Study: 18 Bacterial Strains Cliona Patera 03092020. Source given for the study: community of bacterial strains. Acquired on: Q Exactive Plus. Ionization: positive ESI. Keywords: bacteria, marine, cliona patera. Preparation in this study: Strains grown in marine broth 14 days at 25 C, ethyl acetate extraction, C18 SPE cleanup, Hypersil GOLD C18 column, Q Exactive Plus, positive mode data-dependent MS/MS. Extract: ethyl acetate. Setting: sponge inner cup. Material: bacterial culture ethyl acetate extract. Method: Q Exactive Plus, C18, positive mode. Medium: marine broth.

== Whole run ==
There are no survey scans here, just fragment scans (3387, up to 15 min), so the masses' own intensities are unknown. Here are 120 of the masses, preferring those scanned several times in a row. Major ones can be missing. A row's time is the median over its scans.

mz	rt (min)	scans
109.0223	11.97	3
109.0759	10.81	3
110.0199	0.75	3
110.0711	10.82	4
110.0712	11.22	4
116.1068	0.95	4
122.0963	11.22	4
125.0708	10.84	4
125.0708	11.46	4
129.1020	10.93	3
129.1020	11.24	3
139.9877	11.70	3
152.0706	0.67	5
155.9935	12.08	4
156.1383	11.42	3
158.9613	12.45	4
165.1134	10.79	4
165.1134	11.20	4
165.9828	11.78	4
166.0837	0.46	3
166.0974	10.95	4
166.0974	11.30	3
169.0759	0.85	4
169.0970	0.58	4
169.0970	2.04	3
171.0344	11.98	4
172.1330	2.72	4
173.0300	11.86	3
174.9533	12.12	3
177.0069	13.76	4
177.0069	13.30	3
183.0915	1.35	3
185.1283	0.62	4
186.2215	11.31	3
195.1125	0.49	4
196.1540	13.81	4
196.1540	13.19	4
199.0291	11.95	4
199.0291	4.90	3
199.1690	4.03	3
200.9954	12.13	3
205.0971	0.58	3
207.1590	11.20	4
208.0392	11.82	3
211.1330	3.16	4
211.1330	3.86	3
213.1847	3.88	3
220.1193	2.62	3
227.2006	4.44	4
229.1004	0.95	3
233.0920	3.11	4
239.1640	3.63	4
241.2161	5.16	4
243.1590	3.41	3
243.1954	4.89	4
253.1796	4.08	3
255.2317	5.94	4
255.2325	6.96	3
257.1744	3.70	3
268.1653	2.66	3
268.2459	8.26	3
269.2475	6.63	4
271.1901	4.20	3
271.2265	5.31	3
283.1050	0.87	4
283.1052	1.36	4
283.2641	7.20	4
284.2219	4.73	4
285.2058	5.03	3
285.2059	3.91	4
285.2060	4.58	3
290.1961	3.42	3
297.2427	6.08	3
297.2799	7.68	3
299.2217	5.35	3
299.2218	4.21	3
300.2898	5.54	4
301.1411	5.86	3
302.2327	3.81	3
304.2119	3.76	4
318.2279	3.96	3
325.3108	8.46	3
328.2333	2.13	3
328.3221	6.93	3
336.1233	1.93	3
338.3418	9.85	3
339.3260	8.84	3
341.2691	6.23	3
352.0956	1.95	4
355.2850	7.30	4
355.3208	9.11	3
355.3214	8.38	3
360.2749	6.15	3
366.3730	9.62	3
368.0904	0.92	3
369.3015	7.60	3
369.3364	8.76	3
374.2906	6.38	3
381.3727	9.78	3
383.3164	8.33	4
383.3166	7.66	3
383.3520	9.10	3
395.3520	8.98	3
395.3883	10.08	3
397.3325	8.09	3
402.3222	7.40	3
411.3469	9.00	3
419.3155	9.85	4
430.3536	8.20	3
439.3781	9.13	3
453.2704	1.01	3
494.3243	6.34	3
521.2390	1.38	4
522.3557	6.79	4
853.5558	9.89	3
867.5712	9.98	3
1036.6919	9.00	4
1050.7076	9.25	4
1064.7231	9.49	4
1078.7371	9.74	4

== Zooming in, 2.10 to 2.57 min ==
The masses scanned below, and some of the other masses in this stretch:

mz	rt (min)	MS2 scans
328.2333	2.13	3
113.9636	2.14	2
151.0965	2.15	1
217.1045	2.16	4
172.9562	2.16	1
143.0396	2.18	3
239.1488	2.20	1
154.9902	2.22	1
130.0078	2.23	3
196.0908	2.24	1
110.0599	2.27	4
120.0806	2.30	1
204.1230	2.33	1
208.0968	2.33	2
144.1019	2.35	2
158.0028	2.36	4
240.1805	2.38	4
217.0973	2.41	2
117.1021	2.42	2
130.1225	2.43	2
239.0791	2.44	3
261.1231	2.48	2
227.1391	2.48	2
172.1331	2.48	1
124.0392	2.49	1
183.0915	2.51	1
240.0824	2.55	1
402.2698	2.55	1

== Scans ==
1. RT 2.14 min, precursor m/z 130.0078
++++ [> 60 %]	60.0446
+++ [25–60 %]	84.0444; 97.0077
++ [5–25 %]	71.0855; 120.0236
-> No formula scored well. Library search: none.

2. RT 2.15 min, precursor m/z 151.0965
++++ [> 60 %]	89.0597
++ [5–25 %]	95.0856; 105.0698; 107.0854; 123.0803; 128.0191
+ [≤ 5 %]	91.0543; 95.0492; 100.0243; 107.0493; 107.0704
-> Tentatively Triethylene glycol, OCCOCCOCCO (C6H14O4, [M+H]+). Class: Organooxygen compounds.
Ranked candidates for C6H14O4 [M+H]+:
- Triethylene glycol, OCCOCCOCCO, p=0.55
- none of these, p=0.45
Peaks:
- 89.0597 C4H9O2+
- 107.0704 C4H11O3+

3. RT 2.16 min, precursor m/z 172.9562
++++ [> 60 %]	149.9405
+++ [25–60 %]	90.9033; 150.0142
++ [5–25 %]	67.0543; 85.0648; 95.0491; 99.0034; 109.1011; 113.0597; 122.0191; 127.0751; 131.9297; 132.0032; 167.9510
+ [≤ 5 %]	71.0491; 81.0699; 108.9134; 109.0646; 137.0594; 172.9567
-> Probably not a sample metabolite as such: iron adduct ion, FeC4H6N2Cl+.

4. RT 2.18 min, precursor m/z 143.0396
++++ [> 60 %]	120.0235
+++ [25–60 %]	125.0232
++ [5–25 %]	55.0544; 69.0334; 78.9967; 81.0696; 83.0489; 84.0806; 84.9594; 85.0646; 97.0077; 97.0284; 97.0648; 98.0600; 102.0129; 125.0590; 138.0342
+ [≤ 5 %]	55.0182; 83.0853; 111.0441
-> Small ions: 98.0600 C5H8NO+, 97.0648 C6H9O+, 81.0696 C6H9+, 69.0334 C4H5O+. No formula scored well. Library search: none.

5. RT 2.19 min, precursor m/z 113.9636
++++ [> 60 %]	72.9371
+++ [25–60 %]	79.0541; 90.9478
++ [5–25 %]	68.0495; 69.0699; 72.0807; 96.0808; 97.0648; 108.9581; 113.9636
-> Probably not a sample metabolite as such: iron adduct ion, FeC2H4NO+.

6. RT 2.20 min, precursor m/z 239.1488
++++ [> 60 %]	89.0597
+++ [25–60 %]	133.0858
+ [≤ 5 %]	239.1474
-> [M+H]+ of C10H22O6, probably pentaethylene glycol, OCCOCCOCCOCCOCCO. Class: Organooxygen compounds.
Ranked candidates for C10H22O6 [M+H]+:
- pentaethylene glycol, OCCOCCOCCOCCOCCO, p=0.90
- none of these, p=0.10
Peaks:
- 89.0597 C4H9O2+ from *CCOCCO
- 133.0858 C6H13O3+ from *CCOCCOCCO
- 239.1474 precursor

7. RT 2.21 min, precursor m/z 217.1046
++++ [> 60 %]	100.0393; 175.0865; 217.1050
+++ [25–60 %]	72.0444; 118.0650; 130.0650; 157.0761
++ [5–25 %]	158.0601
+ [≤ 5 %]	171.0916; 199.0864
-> Small ions: 118.0650 C8H8N+, 72.0444 C3H6NO+. No formula scored well. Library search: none.

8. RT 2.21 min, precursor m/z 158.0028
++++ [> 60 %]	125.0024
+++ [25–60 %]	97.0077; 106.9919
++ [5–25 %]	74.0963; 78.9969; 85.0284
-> Small ions: 85.0284 C4H5O2+. No formula scored well. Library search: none.

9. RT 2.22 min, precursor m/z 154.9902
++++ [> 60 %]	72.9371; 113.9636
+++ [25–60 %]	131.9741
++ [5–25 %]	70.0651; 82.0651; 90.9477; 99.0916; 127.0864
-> Reads as inorganic or metal-containing ion.

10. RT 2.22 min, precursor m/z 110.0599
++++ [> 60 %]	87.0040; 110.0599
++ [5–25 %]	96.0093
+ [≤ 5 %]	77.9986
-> Best ion formula, uncertain: C6H8NO+. Much of the strong signal is not assigned to this ion.

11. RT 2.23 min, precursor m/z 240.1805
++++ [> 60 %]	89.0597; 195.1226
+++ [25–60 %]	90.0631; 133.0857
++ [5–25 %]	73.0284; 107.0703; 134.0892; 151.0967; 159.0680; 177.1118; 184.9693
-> Tentatively 3,6,9,12-Tetraoxatetradecan-1-ol, CCOCCOCCOCCOCCO or a related isomer (C10H22O5, [M+NH4]+). Class: Organooxygen compounds.
Ranked candidates for C10H22O5 [M+NH4]+:
- 3,6,9,12-Tetraoxatetradecan-1-ol, CCOCCOCCOCCOCCO, p=0.44
- none of these, p=0.56
Peaks:
- 73.0284 C3H5O2+
- 89.0597 C4H9O2+
- 107.0703 C4H11O3+
- 151.0967 C6H15O4+
- 177.1118 C8H17O4+
- 195.1226 C8H19O5+

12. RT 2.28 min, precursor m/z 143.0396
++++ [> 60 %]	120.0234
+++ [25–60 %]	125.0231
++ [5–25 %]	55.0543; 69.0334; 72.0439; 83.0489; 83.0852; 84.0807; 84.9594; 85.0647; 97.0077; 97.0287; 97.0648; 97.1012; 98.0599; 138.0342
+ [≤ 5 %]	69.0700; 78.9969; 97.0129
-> Small ions: 98.0599 C5H8NO+, 97.0648 C6H9O+, 72.0439 C3H6NO+, 69.0334 C4H5O+. No formula scored well. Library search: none.

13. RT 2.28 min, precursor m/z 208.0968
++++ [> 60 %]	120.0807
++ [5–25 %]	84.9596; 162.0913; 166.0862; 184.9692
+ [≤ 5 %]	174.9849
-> Neutral formula C11H13NO3 ([M+H]+); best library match N-acetylphenylalanine, SMILES CC(=O)NC(Cc1ccccc1)C(=O)O. Class: Carboxylic acids and derivatives.
Peaks:
- 120.0807 C8H10N+ phenylalanine immonium
- 162.0913 C10H12NO+
- 166.0862 C9H12NO2+

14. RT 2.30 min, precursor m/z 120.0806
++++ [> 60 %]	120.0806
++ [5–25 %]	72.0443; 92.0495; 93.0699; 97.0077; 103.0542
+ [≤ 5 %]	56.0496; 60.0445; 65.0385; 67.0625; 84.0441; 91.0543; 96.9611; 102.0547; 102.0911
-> Ion formula C8H10N+; adduct and structure open. Class: Organonitrogen compounds. Possibly formed in the source.
Peaks:
- 56.0496 C3H6N+
- 65.0385 C5H5+
- 91.0543 C7H7+
- 92.0495 C6H6N+
- 93.0699 C7H9+
- 103.0542 C8H7+
- 120.0806 precursor

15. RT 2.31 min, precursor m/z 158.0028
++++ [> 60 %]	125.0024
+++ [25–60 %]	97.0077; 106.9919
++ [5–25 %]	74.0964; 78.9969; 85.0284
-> Small ions: 85.0284 C4H5O2+. No formula scored well. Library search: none.

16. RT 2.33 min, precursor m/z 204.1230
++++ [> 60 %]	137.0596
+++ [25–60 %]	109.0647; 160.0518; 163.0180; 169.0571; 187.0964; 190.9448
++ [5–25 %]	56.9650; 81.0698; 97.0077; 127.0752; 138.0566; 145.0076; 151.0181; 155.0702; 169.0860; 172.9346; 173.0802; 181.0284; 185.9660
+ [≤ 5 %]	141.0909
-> Best ion formula, uncertain: C9H18NO4+. This spectrum alone may not be enough to confirm it.
Ranked candidates for C9H14O4 [M+NH4]+:
- COC(=O)C12CCC(C)(O1)C(O)C2, p=0.07
- methyl 4-(5-oxooxolan-2-yl)butanoate, COC(=O)CCCC1CCC(=O)O1, p=0.04
- none of these, p=0.89
Peaks:
- 81.0698 C6H9+
- 109.0647 C7H9O+
- 127.0752 C7H11O2+
- 137.0596 C8H9O2+
- 141.0909 C8H13O2+
- 155.0702 C8H11O3+
- 169.0860 C9H13O3+
- 173.0802 C8H13O4+
- 187.0964 C9H15O4+

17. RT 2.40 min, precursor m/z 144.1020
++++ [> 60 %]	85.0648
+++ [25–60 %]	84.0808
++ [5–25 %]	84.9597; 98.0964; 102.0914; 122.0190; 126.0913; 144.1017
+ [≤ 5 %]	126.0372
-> Ion formula C7H14NO2+; adduct and structure open.
Peaks:
- 84.0808 C5H10N+
- 85.0648 C5H9O+
- 98.0964 C6H12N+
- 102.0914 C5H12NO+
- 126.0913 C7H12NO+
- 144.1017 precursor

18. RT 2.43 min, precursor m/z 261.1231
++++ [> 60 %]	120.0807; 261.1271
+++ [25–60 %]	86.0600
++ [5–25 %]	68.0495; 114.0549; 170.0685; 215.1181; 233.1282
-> Tentative: cyclo(Phe-4-Hyp) (C14H16N2O3, [M+H]+), O=C1NC(Cc2ccccc2)C(=O)N2CC(O)CC12, or a close isomer. Could also be cyclo(-L-Phe-D-6-Hyp) (O=C1C(Cc2ccccc2)NC(=O)C2(O)CCCN12). (Organic acids and derivatives > Carboxylic acids and derivatives).
Peaks:
- 114.0549 C5H8NO2+
- 120.0807 C8H10N+
- 215.1181 C13H15N2O+
- 233.1282 C13H17N2O2+

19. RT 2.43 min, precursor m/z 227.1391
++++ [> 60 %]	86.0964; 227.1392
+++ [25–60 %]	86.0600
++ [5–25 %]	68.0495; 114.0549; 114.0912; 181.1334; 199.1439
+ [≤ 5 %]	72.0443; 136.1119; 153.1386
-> Tentative: cyclo(L-Leu-L-4-Hyp) (C11H18N2O3, [M+H]+), C(C(C)C)C1NC(=O)C2CC(O)CN2C1=O, or a close isomer. Compound class: Organic acids and derivatives / Carboxylic acids and derivatives.
Peaks:
- 68.0495 C4H6N+
- 86.0600 C4H8NO+
- 86.0964 C5H12N+
- 114.0549 C5H8NO2+
- 114.0912 C6H12NO+
- 136.1119 C9H14N+
- 153.1386 C9H17N2+
- 181.1334 C10H17N2O+
- 199.1439 C10H19N2O2+
- 227.1392 precursor

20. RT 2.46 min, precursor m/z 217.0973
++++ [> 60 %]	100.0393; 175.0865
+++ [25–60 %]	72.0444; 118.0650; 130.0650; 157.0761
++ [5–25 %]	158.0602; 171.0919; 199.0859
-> Ion formula C12H13N2O2+; adduct and structure open. Class: Indoles and derivatives.
Peaks:
- 72.0444 C3H6NO+
- 100.0393 C4H6NO2+
- 118.0650 C8H8N+
- 130.0650 C9H8N+
- 157.0761 C10H9N2+
- 158.0602 C10H8NO+
- 171.0919 C11H11N2+
- 175.0865 C10H11N2O+
- 199.0859 C12H11N2O+

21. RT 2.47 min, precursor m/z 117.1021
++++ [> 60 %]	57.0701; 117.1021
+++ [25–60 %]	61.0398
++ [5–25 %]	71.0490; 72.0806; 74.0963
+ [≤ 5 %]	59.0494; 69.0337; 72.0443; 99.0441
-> C5H13N2O+; most likely C5H12N2O as [M+H]+. No structure assigned.
Ranked candidates for C5H12N2O [M+H]+:
- 2-methylpropylurea, CC(C)CNC(N)=O, p=0.17
- none of these, p=0.83
Peaks:
- 57.0701 C4H9+
- 59.0494 C3H7O+
- 71.0490 C4H7O+
- 72.0443 C3H6NO+
- 72.0806 C4H10N+
- 74.0963 C4H12N+
- 117.1021 precursor

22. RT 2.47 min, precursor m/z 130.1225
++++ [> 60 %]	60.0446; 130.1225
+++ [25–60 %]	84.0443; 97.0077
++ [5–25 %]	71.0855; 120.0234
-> C7H16NO+; most likely C7H15NO as [M+H]+. No structure assigned.
Ranked candidates for C7H15NO [M+H]+:
- N-(2-methylbutyl)acetamide, CCC(C)CNC(C)=O, p=0.11
- N-pentylacetamide, CCCCCNC(C)=O, p=0.09
- N-(3-Methylbutyl)acetamide, CC(=O)NCCC(C)C, p=0.07
- none of these, p=0.73
Peaks:
- 60.0446 C2H6NO+
- 71.0855 C5H11+
- 130.1225 precursor

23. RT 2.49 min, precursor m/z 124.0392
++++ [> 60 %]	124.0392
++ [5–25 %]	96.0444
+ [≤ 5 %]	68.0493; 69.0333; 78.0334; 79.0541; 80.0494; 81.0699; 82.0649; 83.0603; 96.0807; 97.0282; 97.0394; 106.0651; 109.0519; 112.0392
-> Ion formula C6H6NO2+; adduct and structure open.
Peaks:
- 68.0493 C4H6N+
- 69.0333 C4H5O+
- 78.0334 C5H4N+
- 80.0494 C5H6N+
- 96.0444 C5H6NO+
- 97.0282 C5H5O2+
- 124.0392 precursor

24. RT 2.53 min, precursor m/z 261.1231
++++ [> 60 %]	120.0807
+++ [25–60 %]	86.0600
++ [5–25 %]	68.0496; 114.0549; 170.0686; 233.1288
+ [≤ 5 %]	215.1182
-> Level 3: C14H16N2O3 | [M+H]+ | cyclo(Phe-4-Hyp) or isomer | O=C1NC(Cc2ccccc2)C(=O)N2CC(O)CC12 The spectrum does not separate it from cyclo(-L-Phe-D-6-Hyp) (O=C1C(Cc2ccccc2)NC(=O)C2(O)CCCN12). Belongs to Carboxylic acids and derivatives.
Peaks:
- 114.0549 C5H8NO2+
- 120.0807 C8H10N+
- 215.1182 C13H15N2O+
- 233.1288 C13H17N2O2+

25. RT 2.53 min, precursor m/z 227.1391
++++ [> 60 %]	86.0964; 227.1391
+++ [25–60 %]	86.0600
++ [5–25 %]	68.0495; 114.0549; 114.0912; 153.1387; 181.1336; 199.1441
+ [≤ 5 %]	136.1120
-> C11H18N2O3, [M+H]+: cyclo(L-Leu-L-4-Hyp) or an isomer (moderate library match). N12CC(O)CC1C(=O)NC(CC(C)C)C2=O. (Organic acids and derivatives > Carboxylic acids and derivatives).
Peaks:
- 68.0495 C4H6N+
- 86.0600 C4H8NO+
- 86.0964 C5H12N+
- 114.0549 C5H8NO2+
- 114.0912 C6H12NO+
- 136.1120 C9H14N+
- 153.1387 C9H17N2+
- 181.1336 C10H17N2O+
- 199.1441 C10H19N2O2+
- 227.1391 precursor

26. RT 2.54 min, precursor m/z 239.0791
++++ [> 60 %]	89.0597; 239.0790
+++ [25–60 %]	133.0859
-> C12H12N2NaO2+; most likely C12H12N2O2 as [M+Na]+. No structure assigned. Another ion of the same compound would help confirm this.

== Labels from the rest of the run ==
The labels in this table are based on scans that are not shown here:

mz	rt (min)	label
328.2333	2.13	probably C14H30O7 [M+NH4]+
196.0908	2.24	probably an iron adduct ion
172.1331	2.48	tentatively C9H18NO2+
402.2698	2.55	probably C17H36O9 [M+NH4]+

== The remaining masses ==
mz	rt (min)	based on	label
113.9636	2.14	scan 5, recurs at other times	probably an iron adduct ion (perhaps background, or a peak's tail)
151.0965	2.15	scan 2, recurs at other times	tentatively Triethylene glycol, C6H14O4 [M+H]+, usually a lab contaminant (perhaps background, or a peak's tail)
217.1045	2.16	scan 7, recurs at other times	unlabelled (perhaps background, or a peak's tail)
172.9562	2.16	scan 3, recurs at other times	probably an iron adduct ion (perhaps background, or a peak's tail)
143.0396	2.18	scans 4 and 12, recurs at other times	unlabelled (perhaps background, or a peak's tail)
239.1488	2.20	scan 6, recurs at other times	likely pentaethylene glycol, C10H22O6 [M+H]+, usually a lab contaminant (perhaps background, or a peak's tail)
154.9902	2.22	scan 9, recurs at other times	probably an inorganic or metal-containing ion (perhaps background, or a peak's tail)
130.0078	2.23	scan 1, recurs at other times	unlabelled (perhaps background, or a peak's tail)
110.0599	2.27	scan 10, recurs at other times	tentatively C6H8NO+ (the spectrum may be mixed) (perhaps background, or a peak's tail)
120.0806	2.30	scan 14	C8H10N+
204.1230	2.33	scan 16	tentatively C9H18NO4+
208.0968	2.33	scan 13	putatively N-acetylphenylalanine, C11H13NO3 [M+H]+
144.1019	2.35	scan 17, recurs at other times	C7H14NO2+ (perhaps background, or a peak's tail)
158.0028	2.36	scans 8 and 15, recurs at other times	unlabelled (perhaps background, or a peak's tail)
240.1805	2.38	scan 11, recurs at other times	tentatively 3,6,9,12-Tetraoxatetradecan-1-ol or an isomer, C10H22O5 [M+NH4]+, usually a lab contaminant (perhaps background, or a peak's tail)
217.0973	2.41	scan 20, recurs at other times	C12H13N2O2+ (perhaps background, or a peak's tail)
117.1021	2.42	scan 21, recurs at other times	probably C5H12N2O [M+H]+ (perhaps background, or a peak's tail)
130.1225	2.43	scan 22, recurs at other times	probably C7H15NO [M+H]+ (perhaps background, or a peak's tail)
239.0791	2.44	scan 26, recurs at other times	probably C12H12N2O2 [M+Na]+ (perhaps background, or a peak's tail)
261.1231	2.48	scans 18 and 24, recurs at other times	tentatively cyclo(Phe-4-Hyp) or an isomer, C14H16N2O3 [M+H]+ (perhaps background, or a peak's tail)
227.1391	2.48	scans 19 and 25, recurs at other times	tentatively cyclo(L-Leu-L-4-Hyp) or an isomer, C11H18N2O3 [M+H]+ (perhaps background, or a peak's tail)
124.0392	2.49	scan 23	C6H6NO2+
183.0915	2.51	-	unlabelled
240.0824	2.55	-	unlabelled